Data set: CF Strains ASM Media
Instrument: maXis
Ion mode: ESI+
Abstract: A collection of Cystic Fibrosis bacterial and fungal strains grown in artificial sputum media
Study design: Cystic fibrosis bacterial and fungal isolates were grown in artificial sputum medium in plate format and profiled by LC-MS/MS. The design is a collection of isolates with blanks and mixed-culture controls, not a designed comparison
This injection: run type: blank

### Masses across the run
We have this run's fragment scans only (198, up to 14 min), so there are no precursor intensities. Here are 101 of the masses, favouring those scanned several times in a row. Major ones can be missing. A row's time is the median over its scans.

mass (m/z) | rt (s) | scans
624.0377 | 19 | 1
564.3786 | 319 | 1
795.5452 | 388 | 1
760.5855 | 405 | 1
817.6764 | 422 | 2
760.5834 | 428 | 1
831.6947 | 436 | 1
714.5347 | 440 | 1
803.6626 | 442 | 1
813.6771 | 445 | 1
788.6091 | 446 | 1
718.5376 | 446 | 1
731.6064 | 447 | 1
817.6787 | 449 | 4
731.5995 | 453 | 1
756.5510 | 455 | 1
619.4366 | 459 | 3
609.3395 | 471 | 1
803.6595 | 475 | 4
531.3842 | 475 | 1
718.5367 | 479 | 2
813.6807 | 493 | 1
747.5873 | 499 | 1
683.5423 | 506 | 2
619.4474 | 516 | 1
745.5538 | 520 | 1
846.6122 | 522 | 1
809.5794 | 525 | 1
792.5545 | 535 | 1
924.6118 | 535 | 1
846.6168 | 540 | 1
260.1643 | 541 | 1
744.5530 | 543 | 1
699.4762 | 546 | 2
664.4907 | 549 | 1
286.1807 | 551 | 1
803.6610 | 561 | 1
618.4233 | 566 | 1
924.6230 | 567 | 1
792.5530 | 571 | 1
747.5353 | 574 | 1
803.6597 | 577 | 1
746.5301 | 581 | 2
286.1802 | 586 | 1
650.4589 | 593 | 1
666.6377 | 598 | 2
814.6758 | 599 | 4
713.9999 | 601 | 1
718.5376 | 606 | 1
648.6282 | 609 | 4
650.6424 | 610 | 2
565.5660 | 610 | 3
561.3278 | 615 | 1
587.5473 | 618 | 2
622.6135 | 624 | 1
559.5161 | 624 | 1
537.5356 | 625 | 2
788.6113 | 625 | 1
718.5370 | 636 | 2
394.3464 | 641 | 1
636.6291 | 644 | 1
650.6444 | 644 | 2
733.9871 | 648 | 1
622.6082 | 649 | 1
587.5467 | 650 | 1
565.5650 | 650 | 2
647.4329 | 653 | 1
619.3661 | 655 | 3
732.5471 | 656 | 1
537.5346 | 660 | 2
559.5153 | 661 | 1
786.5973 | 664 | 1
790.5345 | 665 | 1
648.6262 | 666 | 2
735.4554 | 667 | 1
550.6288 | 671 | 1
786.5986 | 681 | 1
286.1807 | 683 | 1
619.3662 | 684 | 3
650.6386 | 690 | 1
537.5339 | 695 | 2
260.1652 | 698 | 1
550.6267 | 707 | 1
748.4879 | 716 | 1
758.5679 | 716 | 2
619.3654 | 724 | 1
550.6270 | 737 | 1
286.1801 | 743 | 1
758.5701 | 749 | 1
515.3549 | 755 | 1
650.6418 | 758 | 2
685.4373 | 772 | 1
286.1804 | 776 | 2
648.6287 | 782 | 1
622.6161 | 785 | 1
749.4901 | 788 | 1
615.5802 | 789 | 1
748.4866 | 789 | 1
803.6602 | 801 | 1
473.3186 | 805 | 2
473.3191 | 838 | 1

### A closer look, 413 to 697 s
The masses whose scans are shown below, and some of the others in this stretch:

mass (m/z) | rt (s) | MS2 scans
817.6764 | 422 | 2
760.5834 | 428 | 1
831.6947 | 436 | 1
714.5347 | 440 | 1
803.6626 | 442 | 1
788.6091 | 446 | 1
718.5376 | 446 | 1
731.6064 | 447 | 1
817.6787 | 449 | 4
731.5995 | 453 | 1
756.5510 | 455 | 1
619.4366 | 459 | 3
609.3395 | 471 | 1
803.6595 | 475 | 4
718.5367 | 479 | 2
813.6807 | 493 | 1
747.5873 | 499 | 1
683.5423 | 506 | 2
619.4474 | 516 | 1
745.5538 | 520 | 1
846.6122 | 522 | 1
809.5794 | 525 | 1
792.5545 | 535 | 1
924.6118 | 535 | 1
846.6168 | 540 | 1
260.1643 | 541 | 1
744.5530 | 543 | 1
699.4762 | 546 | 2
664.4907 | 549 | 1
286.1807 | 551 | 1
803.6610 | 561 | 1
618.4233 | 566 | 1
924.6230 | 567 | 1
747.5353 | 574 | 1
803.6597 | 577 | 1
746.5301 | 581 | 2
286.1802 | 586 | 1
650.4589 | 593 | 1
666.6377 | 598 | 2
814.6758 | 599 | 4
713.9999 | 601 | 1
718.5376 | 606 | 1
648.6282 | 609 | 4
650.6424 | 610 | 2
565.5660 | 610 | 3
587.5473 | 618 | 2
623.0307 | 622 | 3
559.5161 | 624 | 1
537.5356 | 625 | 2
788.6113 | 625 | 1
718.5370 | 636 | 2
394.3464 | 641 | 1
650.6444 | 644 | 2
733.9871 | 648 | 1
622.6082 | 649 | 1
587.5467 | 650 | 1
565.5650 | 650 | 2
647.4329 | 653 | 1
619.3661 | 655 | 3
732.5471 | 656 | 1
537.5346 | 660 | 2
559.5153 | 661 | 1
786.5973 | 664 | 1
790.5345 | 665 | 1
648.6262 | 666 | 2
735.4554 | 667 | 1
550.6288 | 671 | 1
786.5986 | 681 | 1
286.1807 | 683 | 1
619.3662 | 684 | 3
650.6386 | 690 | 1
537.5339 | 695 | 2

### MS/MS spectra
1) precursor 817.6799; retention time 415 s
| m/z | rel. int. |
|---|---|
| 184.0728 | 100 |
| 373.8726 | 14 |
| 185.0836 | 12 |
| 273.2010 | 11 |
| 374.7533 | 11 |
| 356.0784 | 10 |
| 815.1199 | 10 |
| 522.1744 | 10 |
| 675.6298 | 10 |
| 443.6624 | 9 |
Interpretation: Best ion formula, uncertain: C46H94N2O7P+. Confidence 0.74.
Assigned peaks:
  184.0728 C5H15NO4P+

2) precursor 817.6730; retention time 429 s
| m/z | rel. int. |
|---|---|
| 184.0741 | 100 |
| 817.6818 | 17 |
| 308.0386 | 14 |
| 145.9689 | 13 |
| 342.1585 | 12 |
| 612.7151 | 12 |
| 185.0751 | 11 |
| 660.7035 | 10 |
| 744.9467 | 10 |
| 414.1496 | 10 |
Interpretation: Tentatively the lipid PC O-38:2 (C46H90NO7P, [M+NH4]+). This scan alone may not settle the call. Confidence 0.67.
Assigned peaks:
  184.0741 C5H15NO4P+
  660.7035 C45H90NO+
  817.6818 C46H94N2O7P+ precursor

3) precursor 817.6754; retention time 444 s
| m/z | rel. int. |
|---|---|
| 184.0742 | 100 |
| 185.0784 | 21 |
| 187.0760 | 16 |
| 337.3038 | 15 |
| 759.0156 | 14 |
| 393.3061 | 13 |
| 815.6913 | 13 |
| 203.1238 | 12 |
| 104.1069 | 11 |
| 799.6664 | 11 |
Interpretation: Tentatively the lipid PC O-38:2 (C46H90NO7P, [M+NH4]+). Confidence 0.65.
Assigned peaks:
  104.1069 C5H14NO+
  187.0760 C12H11O2+
  799.6664 C46H92N2O6P+ loss of H2O

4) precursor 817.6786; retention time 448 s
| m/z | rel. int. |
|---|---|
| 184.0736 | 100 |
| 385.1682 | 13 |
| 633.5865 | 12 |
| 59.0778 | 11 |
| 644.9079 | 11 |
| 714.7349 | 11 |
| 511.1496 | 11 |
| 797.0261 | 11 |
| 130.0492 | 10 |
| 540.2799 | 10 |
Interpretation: Tentatively the lipid PC O-38:2 (C46H90NO7P, [M+NH4]+). Confidence 0.57.
Assigned peaks:
  130.0492 C5H8NO3+
  184.0736 C5H15NO4P+
  633.5865 C41H77O4+

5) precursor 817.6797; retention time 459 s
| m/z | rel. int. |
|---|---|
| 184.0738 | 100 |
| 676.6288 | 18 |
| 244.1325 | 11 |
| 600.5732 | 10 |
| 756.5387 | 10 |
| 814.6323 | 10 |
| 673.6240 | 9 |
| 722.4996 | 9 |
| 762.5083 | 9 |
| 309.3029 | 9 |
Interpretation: Probably SM 41:1;O3, C46H93N2O7P, as [M+H]+. Confidence 0.74.
Assigned peaks:
  184.0738 C5H15NO4P+

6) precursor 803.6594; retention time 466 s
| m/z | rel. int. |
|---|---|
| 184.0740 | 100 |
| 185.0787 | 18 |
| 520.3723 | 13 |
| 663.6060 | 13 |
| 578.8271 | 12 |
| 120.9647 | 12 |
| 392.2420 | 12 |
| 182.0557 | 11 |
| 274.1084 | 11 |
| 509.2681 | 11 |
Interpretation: Best ion formula, uncertain: C45H92N2O7P+.
Assigned peaks:
  184.0740 C5H15NO4P+
  520.3723 C27H55NO6P+

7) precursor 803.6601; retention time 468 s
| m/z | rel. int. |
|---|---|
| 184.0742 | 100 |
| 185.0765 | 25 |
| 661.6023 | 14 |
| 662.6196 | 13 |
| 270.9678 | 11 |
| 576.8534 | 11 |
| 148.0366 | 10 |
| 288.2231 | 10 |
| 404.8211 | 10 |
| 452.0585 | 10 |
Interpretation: Best ion formula, uncertain: C45H92N2O7P+.
Assigned peaks:
  662.6196 C39H85NO4P+

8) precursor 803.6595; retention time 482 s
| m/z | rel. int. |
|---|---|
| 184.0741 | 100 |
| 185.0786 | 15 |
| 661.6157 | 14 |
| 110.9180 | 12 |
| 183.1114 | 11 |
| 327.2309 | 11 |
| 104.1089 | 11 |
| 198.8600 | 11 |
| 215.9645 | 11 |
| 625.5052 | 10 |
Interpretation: Best ion formula, uncertain: C45H92N2O7P+. This scan alone may not settle the call. Confidence 0.72.
Assigned peaks:
  183.1114 C9H15N2O2+
  184.0741 C5H15NO4P+

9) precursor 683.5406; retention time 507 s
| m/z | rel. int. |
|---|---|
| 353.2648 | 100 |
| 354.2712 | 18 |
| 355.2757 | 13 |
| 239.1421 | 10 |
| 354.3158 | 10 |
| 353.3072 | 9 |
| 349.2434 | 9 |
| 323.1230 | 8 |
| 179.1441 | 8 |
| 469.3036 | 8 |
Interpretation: Best ion formula, uncertain: C38H76NaO8+. This scan alone may not settle the call. Confidence 0.84.
Assigned peaks:
  179.1441 C12H19O+
  353.2648 C19H38NaO4+
  353.3072 C22H41O3+

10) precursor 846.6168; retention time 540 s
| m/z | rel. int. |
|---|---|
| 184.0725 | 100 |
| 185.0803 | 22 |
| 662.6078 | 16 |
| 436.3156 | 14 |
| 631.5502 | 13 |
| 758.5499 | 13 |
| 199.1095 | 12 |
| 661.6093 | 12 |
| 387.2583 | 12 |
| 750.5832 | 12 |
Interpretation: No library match. No confident formula.

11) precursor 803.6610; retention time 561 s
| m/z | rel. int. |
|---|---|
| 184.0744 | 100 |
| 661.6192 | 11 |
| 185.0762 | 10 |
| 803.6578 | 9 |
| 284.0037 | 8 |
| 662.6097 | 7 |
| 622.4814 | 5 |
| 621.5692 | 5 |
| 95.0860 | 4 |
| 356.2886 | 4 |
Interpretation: Best ion formula, uncertain: C45H92N2O7P+. Confidence 0.71.
Assigned peaks:
  95.0860 C7H11+
  622.4814 C33H69NO7P+
  662.6097 C42H80NO4+
  803.6578 C45H92N2O7P+ precursor

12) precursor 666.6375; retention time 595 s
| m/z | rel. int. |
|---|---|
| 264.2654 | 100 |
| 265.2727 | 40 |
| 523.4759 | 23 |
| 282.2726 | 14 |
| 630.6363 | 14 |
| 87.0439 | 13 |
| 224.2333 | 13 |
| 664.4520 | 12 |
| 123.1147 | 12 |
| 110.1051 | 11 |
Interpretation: Best ion formula, uncertain: C42H84NO4+. Some main peaks are unassigned, so the spectrum may be mixed.

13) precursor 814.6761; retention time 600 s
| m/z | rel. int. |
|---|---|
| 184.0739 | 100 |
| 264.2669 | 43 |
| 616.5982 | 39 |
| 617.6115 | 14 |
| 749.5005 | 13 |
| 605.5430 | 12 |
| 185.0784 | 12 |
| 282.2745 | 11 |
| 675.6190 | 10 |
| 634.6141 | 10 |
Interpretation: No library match. No confident formula. Losses from the precursor: C6H12O6 to 634.6141.

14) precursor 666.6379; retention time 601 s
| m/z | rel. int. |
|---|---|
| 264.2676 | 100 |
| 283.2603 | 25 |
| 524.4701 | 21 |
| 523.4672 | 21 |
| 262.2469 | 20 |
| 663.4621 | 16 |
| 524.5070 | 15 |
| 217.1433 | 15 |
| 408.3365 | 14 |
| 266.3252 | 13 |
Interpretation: Best ion formula, uncertain: C42H84NO4+.

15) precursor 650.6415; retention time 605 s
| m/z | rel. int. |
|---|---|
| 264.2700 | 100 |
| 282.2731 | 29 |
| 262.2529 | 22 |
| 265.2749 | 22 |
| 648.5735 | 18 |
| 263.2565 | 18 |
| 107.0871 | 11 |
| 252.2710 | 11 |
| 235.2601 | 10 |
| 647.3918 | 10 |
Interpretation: Likely formula C42H83NO3 ([M+H]+, ion C42H84NO3+).

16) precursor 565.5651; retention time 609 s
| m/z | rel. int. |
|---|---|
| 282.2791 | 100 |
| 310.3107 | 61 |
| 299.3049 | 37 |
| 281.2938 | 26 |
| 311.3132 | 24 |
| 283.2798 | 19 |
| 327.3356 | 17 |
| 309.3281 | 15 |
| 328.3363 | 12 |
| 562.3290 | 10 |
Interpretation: Tentatively N-[2-(hexadecanoylamino)ethyl]octadecanamide, CCCCCCCCCCCCCCCCCC(=O)NCCNC(=O)CCCCCCCCCCCCCCC or a related isomer (C36H72N2O2, [M+H]+). Confidence 0.70.
Assigned peaks:
  281.2938 C18H37N2+
  282.2791 C18H36NO+
  299.3049 C18H39N2O+
  309.3281 C20H41N2+
  310.3107 C20H40NO+
  327.3356 C20H43N2O+

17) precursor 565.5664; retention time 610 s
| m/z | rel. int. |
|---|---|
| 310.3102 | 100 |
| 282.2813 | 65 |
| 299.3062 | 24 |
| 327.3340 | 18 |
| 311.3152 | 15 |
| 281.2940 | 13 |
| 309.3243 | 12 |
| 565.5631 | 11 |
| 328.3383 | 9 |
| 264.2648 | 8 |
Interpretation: Likely N-[2-(hexadecanoylamino)ethyl]octadecanamide, CCCCCCCCCCCCCCCCCC(=O)NCCNC(=O)CCCCCCCCCCCCCCC or a close isomer (C36H72N2O2, [M+H]+). Confidence 0.73. Likely class: Fatty Acyls. This scan alone may not settle the call.
Assigned peaks:
  281.2940 C18H37N2+
  282.2813 C18H36NO+
  299.3062 C18H39N2O+
  309.3243 C20H41N2+
  310.3102 C20H40NO+
  565.5631 C36H73N2O2+ precursor

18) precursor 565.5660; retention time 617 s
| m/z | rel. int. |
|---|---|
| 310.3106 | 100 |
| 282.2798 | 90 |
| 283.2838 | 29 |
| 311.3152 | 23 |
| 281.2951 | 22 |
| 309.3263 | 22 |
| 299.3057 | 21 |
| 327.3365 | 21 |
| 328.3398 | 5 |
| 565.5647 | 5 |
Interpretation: Likely N-[2-(hexadecanoylamino)ethyl]octadecanamide, CCCCCCCCCCCCCCCCCC(=O)NCCNC(=O)CCCCCCCCCCCCCCC or a close isomer (C36H72N2O2, [M+H]+). Confidence 0.72.
Assigned peaks:
  281.2951 C18H37N2+
  282.2798 C18H36NO+
  299.3057 C18H39N2O+
  309.3263 C20H41N2+
  310.3106 C20H40NO+
  327.3365 C20H43N2O+
  565.5647 C36H73N2O2+ precursor

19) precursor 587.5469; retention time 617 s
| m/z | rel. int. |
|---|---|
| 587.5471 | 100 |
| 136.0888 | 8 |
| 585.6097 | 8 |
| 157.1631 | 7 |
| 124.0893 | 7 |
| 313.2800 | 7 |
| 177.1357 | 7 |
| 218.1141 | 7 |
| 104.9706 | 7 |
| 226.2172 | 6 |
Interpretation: The ion is C36H72N2NaO2+. This ion alone may not settle the call.

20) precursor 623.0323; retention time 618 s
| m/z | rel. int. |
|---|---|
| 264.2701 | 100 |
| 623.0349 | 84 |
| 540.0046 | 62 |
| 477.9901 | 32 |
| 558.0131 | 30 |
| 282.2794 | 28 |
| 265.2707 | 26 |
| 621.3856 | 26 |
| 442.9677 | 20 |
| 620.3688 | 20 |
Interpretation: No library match. No confident formula. Losses from the precursor: C6H12O6 to 442.9677.

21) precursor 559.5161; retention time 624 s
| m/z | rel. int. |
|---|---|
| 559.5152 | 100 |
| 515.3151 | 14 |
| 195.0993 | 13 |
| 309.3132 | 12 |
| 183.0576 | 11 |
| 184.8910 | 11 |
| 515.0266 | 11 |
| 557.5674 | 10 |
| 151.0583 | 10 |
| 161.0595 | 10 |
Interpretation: Best ion formula, uncertain: C34H68N2NaO2+. This ion alone may not settle the call.

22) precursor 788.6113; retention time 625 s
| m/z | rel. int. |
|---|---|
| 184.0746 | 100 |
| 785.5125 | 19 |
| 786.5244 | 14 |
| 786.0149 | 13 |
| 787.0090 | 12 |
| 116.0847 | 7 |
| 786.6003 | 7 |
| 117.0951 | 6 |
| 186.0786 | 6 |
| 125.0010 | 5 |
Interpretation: Likely formula C44H86NO8P ([M+H]+, ion C44H87NO8P+). Confidence 0.90. Likely class: Glycerophospholipids.
Assigned peaks:
  125.0010 C2H6O4P+

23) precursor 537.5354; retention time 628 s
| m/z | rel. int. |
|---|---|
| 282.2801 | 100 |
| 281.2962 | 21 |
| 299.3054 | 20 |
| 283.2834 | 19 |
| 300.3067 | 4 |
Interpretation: Tentatively N-[2-(hexadecanoylamino)ethyl]hexadecanamide, CCCCCCCCCCCCCCCC(=O)NCCNC(=O)CCCCCCCCCCCCCCC or a related isomer (C34H68N2O2, [M+H]+). Confidence 0.68. Likely class: Fatty Acyls.
Assigned peaks:
  281.2962 C18H37N2+
  282.2801 C18H36NO+
  299.3054 C18H39N2O+

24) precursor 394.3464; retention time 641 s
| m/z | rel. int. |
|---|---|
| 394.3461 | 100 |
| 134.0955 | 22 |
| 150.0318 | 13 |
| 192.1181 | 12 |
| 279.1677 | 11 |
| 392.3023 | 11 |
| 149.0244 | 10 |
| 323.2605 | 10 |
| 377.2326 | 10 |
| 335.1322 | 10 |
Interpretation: Best ion formula, uncertain: C28H44N+. This scan alone may not settle the call.

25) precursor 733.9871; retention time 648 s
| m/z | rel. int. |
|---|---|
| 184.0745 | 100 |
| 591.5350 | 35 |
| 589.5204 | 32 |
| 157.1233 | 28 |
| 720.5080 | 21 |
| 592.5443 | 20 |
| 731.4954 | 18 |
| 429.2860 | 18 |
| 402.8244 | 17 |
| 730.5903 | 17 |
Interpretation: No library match. No confident formula. By mass alone: 157.1233 C9H17O2+.

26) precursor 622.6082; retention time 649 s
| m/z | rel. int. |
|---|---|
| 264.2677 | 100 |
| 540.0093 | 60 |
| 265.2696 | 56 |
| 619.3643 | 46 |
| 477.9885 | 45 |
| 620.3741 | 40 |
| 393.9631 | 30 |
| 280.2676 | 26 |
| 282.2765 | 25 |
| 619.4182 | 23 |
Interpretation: Best ion formula, uncertain: C40H80NO3+. This scan alone may not settle the call.

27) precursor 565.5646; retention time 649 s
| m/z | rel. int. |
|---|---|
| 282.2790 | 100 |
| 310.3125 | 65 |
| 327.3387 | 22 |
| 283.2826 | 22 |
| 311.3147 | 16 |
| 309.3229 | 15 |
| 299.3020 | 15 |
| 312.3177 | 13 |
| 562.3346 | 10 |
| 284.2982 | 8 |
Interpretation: Best ion formula, uncertain: C36H73N2O2+. Confidence 0.57.
Assigned peaks:
  282.2790 C18H36NO+
  310.3125 C20H40NO+
  327.3387 C20H43N2O+
Candidates for C36H72N2O2 [M+H]+, with the chance of each:
  N-[2-(hexadecanoylamino)ethyl]octadecanamide, CCCCCCCCCCCCCCCCCC(=O)NCCNC(=O)CCCCCCCCCCCCCCC: 0.20
  N-[4-(hexadecanoylamino)butyl]hexadecanamide, CCCCCCCCCCCCCCCC(=O)NCCCCNC(=O)CCCCCCCCCCCCCCC: 0.07
  not listed: 0.73

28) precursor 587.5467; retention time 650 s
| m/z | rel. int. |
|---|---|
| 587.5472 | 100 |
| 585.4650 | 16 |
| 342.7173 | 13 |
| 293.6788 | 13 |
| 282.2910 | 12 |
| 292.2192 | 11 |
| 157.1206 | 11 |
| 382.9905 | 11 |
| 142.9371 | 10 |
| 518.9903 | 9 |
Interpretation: Best ion formula, uncertain: C36H72N2NaO2+. This ion alone may not settle the call.

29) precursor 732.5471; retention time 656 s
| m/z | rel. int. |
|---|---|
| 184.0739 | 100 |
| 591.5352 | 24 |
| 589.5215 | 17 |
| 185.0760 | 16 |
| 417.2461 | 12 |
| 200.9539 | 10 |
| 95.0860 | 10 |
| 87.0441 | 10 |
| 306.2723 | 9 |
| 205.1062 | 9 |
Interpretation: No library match. No confident formula. By mass alone: 95.0860 C7H11+, 87.0441 C4H7O2+.

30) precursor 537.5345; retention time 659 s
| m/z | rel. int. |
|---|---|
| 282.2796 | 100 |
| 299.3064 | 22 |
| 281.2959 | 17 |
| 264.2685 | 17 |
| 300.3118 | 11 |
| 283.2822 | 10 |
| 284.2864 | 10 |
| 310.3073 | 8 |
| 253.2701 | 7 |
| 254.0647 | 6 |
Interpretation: Best ion formula, uncertain: C34H69N2O2+. Confidence 0.78. Likely class: Fatty Acyls.
Assigned peaks:
  264.2685 C18H34N+
  281.2959 C18H37N2+
  282.2796 C18H36NO+
  299.3064 C18H39N2O+
Candidates for C34H68N2O2 [M+H]+, with the chance of each:
  N-[2-(hexadecanoylamino)ethyl]hexadecanamide, CCCCCCCCCCCCCCCC(=O)NCCNC(=O)CCCCCCCCCCCCCCC: 0.29
  2-hexyl-N-[2-(2-hexyldecanoylamino)ethyl]decanamide, CCCCCCCCC(CCCCCC)C(=O)NCCNC(=O)C(CCCCCC)CCCCCCCC: 0.04
  not listed: 0.67

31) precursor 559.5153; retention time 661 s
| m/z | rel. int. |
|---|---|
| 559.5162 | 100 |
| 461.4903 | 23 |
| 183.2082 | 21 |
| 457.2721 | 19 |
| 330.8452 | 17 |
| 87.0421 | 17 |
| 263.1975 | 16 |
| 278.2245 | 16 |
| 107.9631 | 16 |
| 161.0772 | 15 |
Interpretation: Best ion formula, uncertain: C34H68N2NaO2+. This ion alone may not settle the call.

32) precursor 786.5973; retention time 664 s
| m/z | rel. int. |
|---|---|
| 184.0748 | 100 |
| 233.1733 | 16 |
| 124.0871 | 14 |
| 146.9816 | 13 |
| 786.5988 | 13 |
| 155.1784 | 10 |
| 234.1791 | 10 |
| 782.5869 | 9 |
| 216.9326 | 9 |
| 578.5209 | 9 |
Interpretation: Best ion formula, uncertain: C44H85NO8P+. Confidence 0.74. Likely class: Glycerophospholipids.
Assigned peaks:
  155.1784 C11H23+
  233.1733 C12H25O4+
  786.5988 C44H85NO8P+ precursor

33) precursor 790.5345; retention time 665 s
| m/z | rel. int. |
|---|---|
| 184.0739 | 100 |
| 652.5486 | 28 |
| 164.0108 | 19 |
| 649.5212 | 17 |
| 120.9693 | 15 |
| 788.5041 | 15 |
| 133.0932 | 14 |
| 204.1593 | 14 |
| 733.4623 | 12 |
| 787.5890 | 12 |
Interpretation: Best ion formula, uncertain: C45H77NO8P+. Confidence 0.54.
Assigned peaks:
  120.9693 C2H2O4P+
  164.0108 C4H7NO4P+
  184.0739 C5H15NO4P+
  204.1593 C10H22NO3+
  649.5212 C43H69O4+

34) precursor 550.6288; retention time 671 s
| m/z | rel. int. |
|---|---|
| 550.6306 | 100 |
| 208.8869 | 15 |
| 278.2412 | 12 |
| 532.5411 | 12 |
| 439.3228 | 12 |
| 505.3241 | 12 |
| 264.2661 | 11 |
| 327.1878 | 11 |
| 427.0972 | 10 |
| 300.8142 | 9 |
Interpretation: Best ion formula, uncertain: C38H80N+.

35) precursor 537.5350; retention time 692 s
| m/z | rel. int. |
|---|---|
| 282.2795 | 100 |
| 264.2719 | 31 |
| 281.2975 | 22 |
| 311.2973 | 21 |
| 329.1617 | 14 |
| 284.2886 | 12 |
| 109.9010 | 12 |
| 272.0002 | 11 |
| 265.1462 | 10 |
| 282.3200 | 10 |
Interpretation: Best ion formula, uncertain: C34H69N2O2+. This scan alone may not settle the call.

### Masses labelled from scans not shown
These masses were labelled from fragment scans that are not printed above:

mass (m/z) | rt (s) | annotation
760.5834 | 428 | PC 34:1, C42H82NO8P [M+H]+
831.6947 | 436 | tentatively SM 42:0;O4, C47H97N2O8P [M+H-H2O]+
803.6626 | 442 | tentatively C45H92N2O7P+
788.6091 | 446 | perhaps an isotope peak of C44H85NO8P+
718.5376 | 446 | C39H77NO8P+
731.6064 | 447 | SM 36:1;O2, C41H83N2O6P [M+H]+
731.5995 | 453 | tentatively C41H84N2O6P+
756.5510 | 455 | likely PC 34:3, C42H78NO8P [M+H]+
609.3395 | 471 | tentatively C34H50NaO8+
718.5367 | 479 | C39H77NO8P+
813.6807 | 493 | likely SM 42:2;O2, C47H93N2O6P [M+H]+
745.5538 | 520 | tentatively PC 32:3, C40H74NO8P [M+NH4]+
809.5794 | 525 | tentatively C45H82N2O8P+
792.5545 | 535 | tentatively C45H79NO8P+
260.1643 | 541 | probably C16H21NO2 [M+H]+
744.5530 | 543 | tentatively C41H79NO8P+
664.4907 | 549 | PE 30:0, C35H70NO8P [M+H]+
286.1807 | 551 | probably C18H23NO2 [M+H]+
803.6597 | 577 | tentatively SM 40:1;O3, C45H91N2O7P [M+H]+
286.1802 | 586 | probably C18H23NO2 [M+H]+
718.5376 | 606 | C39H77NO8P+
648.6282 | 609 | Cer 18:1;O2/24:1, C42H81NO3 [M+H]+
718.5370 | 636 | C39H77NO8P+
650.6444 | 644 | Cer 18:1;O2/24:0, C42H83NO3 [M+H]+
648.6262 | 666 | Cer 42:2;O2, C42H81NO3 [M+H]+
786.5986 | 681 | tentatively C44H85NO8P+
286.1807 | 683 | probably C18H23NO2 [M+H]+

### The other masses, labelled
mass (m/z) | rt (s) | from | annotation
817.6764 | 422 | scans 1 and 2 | tentatively PC O-38:2, C46H90NO7P [M+NH4]+
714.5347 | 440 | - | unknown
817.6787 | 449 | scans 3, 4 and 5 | likely SM 41:1;O3, C46H93N2O7P [M+H]+
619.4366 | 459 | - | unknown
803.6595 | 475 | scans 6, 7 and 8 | tentatively C45H92N2O7P+
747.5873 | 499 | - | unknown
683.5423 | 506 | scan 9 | tentatively C38H76NaO8+
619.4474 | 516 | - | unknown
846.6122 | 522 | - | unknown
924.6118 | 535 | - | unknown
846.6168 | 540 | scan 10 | unknown
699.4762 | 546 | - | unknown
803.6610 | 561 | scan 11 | tentatively C45H92N2O7P+
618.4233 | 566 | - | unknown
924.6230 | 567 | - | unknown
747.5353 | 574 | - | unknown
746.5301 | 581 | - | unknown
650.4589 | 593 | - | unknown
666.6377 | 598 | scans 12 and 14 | tentatively C42H84NO4+ (the spectrum may be mixed)
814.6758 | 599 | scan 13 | unknown
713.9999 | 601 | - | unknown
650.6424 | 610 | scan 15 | probably C42H83NO3 [M+H]+
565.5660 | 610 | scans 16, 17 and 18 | likely N-[2-(hexadecanoylamino)ethyl]octadecanamide or an isomer, C36H72N2O2 [M+H]+, usually a lab contaminant
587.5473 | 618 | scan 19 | probably C36H72N2NaO2+
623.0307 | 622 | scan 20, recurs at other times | unknown (perhaps background, or a peak's tail)
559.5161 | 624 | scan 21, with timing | probably [M+Na]+ of the molecule that gives 537.5356 (tentatively N-[2-(hexadecanoylamino)ethyl]hexadecanamide or an isomer), usually a lab contaminant
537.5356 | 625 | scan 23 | tentatively N-[2-(hexadecanoylamino)ethyl]hexadecanamide or an isomer, C34H68N2O2 [M+H]+, usually a lab contaminant
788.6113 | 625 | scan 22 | probably C44H86NO8P [M+H]+
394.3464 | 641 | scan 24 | tentatively C28H44N+
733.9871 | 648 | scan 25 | unknown
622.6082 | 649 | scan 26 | tentatively C40H80NO3+
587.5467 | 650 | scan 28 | tentatively C36H72N2NaO2+
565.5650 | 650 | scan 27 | tentatively C36H73N2O2+
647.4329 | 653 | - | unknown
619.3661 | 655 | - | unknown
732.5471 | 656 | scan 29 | unknown
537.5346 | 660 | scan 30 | tentatively C34H69N2O2+
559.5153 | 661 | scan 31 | tentatively C34H68N2NaO2+
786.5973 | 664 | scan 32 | tentatively C44H85NO8P+
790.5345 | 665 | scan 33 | tentatively C45H77NO8P+
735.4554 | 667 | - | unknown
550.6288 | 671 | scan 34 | tentatively C38H80N+
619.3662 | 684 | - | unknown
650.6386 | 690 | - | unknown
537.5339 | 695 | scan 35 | tentatively C34H69N2O2+

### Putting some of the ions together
- At 625 s, 2 masses probably come from one molecule, tentatively N-[2-(hexadecanoylamino)ethyl]hexadecanamide or an isomer (C34H68N2O2), usually a lab contaminant: 537.5356 [M+H]+ and 559.5161 [M+Na]+.